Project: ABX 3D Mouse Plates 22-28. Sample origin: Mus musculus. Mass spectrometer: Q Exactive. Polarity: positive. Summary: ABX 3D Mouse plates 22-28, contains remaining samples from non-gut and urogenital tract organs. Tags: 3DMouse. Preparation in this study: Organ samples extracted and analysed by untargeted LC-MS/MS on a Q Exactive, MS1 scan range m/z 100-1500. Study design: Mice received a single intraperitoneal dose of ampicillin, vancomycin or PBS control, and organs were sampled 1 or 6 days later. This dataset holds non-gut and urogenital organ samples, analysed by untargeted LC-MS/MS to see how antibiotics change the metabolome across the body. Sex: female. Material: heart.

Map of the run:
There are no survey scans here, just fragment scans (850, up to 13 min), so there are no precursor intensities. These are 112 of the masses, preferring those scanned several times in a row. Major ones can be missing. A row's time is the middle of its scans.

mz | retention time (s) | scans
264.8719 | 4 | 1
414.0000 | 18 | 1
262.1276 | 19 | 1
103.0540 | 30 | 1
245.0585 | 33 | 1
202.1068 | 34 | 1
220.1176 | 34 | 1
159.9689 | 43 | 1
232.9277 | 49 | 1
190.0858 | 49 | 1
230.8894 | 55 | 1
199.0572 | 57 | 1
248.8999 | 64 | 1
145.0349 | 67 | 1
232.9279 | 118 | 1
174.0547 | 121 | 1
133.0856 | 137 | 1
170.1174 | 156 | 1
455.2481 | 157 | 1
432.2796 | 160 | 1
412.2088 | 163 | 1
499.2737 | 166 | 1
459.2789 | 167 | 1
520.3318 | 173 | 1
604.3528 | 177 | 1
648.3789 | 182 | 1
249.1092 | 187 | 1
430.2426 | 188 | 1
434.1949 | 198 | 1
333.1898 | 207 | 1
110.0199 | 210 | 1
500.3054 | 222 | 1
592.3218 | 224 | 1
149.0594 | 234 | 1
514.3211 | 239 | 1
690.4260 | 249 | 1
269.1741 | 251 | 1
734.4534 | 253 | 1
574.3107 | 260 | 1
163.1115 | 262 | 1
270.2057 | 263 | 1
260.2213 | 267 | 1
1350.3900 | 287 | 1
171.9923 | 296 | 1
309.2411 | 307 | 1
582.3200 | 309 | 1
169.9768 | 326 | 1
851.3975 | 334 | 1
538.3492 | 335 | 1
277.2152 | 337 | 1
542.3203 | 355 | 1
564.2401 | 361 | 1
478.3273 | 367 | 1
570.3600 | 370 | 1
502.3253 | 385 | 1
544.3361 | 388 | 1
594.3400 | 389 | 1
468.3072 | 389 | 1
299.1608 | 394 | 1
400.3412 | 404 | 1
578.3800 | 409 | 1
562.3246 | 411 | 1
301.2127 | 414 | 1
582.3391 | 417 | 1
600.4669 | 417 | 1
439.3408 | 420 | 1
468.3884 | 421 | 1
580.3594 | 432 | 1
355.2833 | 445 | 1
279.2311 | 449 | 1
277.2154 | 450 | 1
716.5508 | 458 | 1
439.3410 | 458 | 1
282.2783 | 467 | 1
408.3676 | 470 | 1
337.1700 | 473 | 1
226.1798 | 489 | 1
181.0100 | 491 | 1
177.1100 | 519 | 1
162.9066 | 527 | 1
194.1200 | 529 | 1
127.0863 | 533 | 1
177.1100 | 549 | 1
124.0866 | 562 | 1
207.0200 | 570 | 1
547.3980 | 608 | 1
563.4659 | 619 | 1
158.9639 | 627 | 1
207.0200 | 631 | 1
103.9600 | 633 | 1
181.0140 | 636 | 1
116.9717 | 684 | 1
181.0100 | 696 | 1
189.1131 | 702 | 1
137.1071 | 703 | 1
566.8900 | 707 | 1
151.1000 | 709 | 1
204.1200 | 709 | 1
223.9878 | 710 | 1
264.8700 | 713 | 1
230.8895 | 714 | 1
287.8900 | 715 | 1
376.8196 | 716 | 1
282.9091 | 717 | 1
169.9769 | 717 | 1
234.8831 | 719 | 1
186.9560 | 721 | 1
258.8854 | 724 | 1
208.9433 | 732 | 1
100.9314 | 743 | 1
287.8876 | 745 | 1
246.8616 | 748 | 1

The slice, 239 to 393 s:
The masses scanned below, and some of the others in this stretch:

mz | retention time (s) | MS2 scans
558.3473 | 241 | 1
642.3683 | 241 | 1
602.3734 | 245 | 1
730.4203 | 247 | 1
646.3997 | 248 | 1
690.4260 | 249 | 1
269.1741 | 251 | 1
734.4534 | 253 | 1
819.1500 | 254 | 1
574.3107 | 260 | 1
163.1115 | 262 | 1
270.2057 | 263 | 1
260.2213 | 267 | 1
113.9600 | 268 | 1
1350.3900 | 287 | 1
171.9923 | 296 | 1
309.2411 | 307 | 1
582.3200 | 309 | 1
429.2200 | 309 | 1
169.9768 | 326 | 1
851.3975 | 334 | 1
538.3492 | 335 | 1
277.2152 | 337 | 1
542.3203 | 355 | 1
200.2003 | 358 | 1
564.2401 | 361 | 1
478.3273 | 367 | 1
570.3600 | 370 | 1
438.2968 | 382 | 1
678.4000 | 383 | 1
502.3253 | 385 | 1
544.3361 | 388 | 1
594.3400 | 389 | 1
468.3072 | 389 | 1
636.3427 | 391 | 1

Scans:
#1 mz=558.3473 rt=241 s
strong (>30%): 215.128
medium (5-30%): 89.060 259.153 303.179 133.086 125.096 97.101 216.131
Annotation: Ion C25H52NO12+, likely [M+NH4]+ of C25H48O12; structure open.
Chance of each structure for C25H48O12 [M+NH4]+:
- O=C(O)CCCCCCCC(=O)OCCOCCOCCOCCOCCOCCOCCOCCO (in silico) 0.13
- O=C(CCCCCCCC(=O)OCCOCCOCCOCCO)OCCOCCOCCOCCO (in silico) 0.09
- something else 0.78
Assigned peaks:
- 89.060 C4H9O2+
- 97.101 C7H13+
- 125.096 C8H13O+
- 133.086 C6H13O3+
- 215.128 C11H19O4+
- 259.153 C13H23O5+
- 303.179 C15H27O6+

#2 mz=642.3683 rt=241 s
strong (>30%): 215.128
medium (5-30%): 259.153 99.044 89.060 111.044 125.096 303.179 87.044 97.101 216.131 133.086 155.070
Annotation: Ion formula probably C29H56NO14+.
Assigned peaks:
- 87.044 C4H7O2+
- 89.060 C4H9O2+
- 97.101 C7H13+
- 99.044 C5H7O2+
- 111.044 C6H7O2+
- 125.096 C8H13O+
- 133.086 C6H13O3+
- 155.070 C8H11O3+
- 215.128 C11H19O4+
- 259.153 C13H23O5+
- 303.179 C15H27O6+

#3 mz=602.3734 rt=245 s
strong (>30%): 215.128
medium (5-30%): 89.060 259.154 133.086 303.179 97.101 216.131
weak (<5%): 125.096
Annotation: Ion C27H56NO13+, likely [M+NH4]+ of C27H52O13; structure open.
Chance of each structure for C27H52O13 [M+NH4]+:
- O=C(O)CCCCCCCC(=O)OCCOCCOCCOCCOCCOCCOCCOCCOCCO (in silico) 0.15
- O=C(CCCCCCCC(=O)OCCOCCOCCOCCOCCO)OCCOCCOCCOCCO (in silico) 0.07
- something else 0.78
Assigned peaks:
- 89.060 C4H9O2+
- 97.101 C7H13+
- 125.096 C8H13O+
- 133.086 C6H13O3+
- 215.128 C11H19O4+
- 259.154 C13H23O5+
- 303.179 C15H27O6+

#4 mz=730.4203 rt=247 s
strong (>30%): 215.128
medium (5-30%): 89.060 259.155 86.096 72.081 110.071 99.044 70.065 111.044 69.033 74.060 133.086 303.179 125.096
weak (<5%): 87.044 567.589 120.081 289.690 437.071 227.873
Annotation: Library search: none. Tentative formulas, best first: C33H64NO16+ 0.39. Low-mass fragments fit 133.086 C6H13O3+, 125.096 C8H13O+, 111.044 C6H7O2+, 110.071 C5H8N3+, 99.044 C5H7O2+, 89.060 C4H9O2+, 86.096 C5H12N+, 74.060 C3H8NO+, 72.081 C4H10N+, 70.065 C4H8N+, 69.033 C4H5O+.

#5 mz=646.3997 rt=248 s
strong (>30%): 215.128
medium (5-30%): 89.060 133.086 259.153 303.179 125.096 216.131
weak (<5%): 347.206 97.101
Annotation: Ion C29H60NO14+, likely [M+NH4]+ of C29H56O14; structure open.
Chance of each structure for C29H56O14 [M+NH4]+:
- O=C(O)CCCCCCCC(=O)OCCOCCOCCOCCOCCOCCOCCOCCOCCOCCO (in silico) 0.16
- something else 0.84
Assigned peaks:
- 89.060 C4H9O2+
- 97.101 C7H13+
- 125.096 C8H13O+
- 133.086 C6H13O3+
- 215.128 C11H19O4+
- 259.153 C13H23O5+
- 303.179 C15H27O6+
- 347.206 C17H31O7+

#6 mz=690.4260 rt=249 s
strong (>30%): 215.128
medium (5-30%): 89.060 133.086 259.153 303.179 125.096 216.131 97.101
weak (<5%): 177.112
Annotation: Ion C31H64NO15+, likely [M+NH4]+ of C31H60O15; structure open.
Chance of each structure for C31H60O15 [M+NH4]+:
- O=C(O)CCCCCCCC(=O)OCCOCCOCCOCCOCCOCCOCCOCCOCCOCCOCCO (in silico) 0.20
- something else 0.80
Assigned peaks:
- 89.060 C4H9O2+
- 97.101 C7H13+
- 125.096 C8H13O+
- 133.086 C6H13O3+
- 177.112 C8H17O4+
- 215.128 C11H19O4+
- 259.153 C13H23O5+
- 303.179 C15H27O6+

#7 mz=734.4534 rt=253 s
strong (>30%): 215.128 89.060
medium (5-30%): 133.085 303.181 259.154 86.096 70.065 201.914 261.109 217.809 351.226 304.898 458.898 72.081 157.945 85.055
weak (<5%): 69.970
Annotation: Ion C33H68NO16+, likely [M+NH4]+ of C33H64O16; structure open.
Assigned peaks:
- 89.060 C4H9O2+
- 133.085 C6H13O3+
- 215.128 C11H19O4+
- 259.154 C13H23O5+
- 303.181 C18H25NO3+•

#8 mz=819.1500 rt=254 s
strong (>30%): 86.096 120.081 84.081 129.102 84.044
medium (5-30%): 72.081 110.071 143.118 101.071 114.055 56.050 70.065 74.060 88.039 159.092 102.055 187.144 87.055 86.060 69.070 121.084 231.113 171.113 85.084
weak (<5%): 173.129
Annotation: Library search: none. No formula scored well. Low-mass fragments fit 171.113 C8H15N2O2+, 159.092 C10H11N2+, 143.118 C7H15N2O+, 129.102 C6H13N2O+, 120.081 C8H10N+, 114.055 C5H8NO2+, 110.071 C5H8N3+, 102.055 C4H8NO2+, 101.071 C4H9N2O+, 88.039 C3H6NO2+, 87.055 C3H7N2O+, 86.096 C5H12N+, 86.060 C4H8NO+, 84.081 C5H10N+, 84.044 C4H6NO+, 74.060 C3H8NO+, 72.081 C4H10N+, 70.065 C4H8N+, 69.070 C5H9+, 56.050 C3H6N+.

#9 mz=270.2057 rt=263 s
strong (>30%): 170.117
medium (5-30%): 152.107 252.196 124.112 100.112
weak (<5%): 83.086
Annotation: Ion C15H28NO3+, likely [M+H]+ of C15H27NO3; structure open.
Assigned peaks:
- 83.086 C6H11+
- 100.112 C6H14N+
- 124.112 C8H14N+
- 152.107 C9H14NO+
- 170.117 C9H16NO2+
- 252.196 C15H26NO2+ (H2O lost)

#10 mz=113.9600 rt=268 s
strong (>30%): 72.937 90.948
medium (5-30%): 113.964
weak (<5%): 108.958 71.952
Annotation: Reads as inorganic or metal-containing ion.

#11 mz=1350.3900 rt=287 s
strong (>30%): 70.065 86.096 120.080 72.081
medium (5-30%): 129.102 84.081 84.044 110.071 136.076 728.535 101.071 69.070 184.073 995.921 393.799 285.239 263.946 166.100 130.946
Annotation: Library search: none. No formula scored well. Low-mass fragments fit 136.076 C8H10NO+, 129.102 C6H13N2O+, 120.080 C8H10N+, 110.071 C5H8N3+, 101.071 C4H9N2O+, 86.096 C5H12N+, 84.081 C5H10N+, 84.044 C4H6NO+, 72.081 C4H10N+, 70.065 C4H8N+, 69.070 C5H9+.

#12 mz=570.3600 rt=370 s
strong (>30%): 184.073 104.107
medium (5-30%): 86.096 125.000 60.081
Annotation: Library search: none. No formula scored well. Low-mass fragments fit 104.107 C5H14NO+, 86.096 C5H12N+, 60.081 C3H10N+.

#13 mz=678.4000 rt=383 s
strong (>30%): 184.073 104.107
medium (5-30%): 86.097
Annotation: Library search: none. No formula scored well. Low-mass fragments fit 104.107 C5H14NO+, 86.097 C5H12N+.

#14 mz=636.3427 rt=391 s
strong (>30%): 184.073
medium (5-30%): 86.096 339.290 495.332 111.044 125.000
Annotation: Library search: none. No formula scored well. Low-mass fragments fit 111.044 C6H7O2+, 86.096 C5H12N+.

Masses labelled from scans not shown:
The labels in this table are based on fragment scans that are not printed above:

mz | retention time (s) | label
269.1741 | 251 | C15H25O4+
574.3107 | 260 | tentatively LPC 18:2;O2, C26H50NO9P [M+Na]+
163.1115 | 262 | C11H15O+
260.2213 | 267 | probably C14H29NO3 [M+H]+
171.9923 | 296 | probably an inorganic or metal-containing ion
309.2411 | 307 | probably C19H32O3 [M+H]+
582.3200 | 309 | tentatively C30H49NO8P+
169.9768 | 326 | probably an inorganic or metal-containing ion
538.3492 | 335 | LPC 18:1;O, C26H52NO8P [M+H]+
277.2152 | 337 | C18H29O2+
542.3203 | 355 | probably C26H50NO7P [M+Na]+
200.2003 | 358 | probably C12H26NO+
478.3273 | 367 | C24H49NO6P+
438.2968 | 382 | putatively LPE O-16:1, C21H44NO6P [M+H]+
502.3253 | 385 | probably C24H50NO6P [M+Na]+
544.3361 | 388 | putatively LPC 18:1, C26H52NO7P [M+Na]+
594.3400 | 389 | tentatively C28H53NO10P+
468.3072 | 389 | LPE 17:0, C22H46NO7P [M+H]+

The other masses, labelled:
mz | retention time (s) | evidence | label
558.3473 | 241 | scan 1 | probably C25H48O12 [M+NH4]+, in a PEG-type series, so probably a contaminant
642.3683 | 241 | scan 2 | tentatively C29H56NO14+
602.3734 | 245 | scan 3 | probably C27H52O13 [M+NH4]+, in a PEG-type series, so probably a contaminant
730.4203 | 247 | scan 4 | no label
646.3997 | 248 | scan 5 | probably C29H56O14 [M+NH4]+, in a PEG-type series, so probably a contaminant
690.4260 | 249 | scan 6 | probably C31H60O15 [M+NH4]+, in a PEG-type series, so probably a contaminant
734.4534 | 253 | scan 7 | probably C33H64O16 [M+NH4]+, in a PEG-type series, so probably a contaminant
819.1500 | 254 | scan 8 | no label
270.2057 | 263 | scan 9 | probably C15H27NO3 [M+H]+
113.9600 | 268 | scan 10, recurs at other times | probably an inorganic or metal-containing ion (perhaps background, or a peak's tail)
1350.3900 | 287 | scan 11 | no label
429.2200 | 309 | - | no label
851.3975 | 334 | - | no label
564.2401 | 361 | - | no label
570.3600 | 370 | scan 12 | no label
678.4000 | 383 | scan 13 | no label
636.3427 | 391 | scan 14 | no label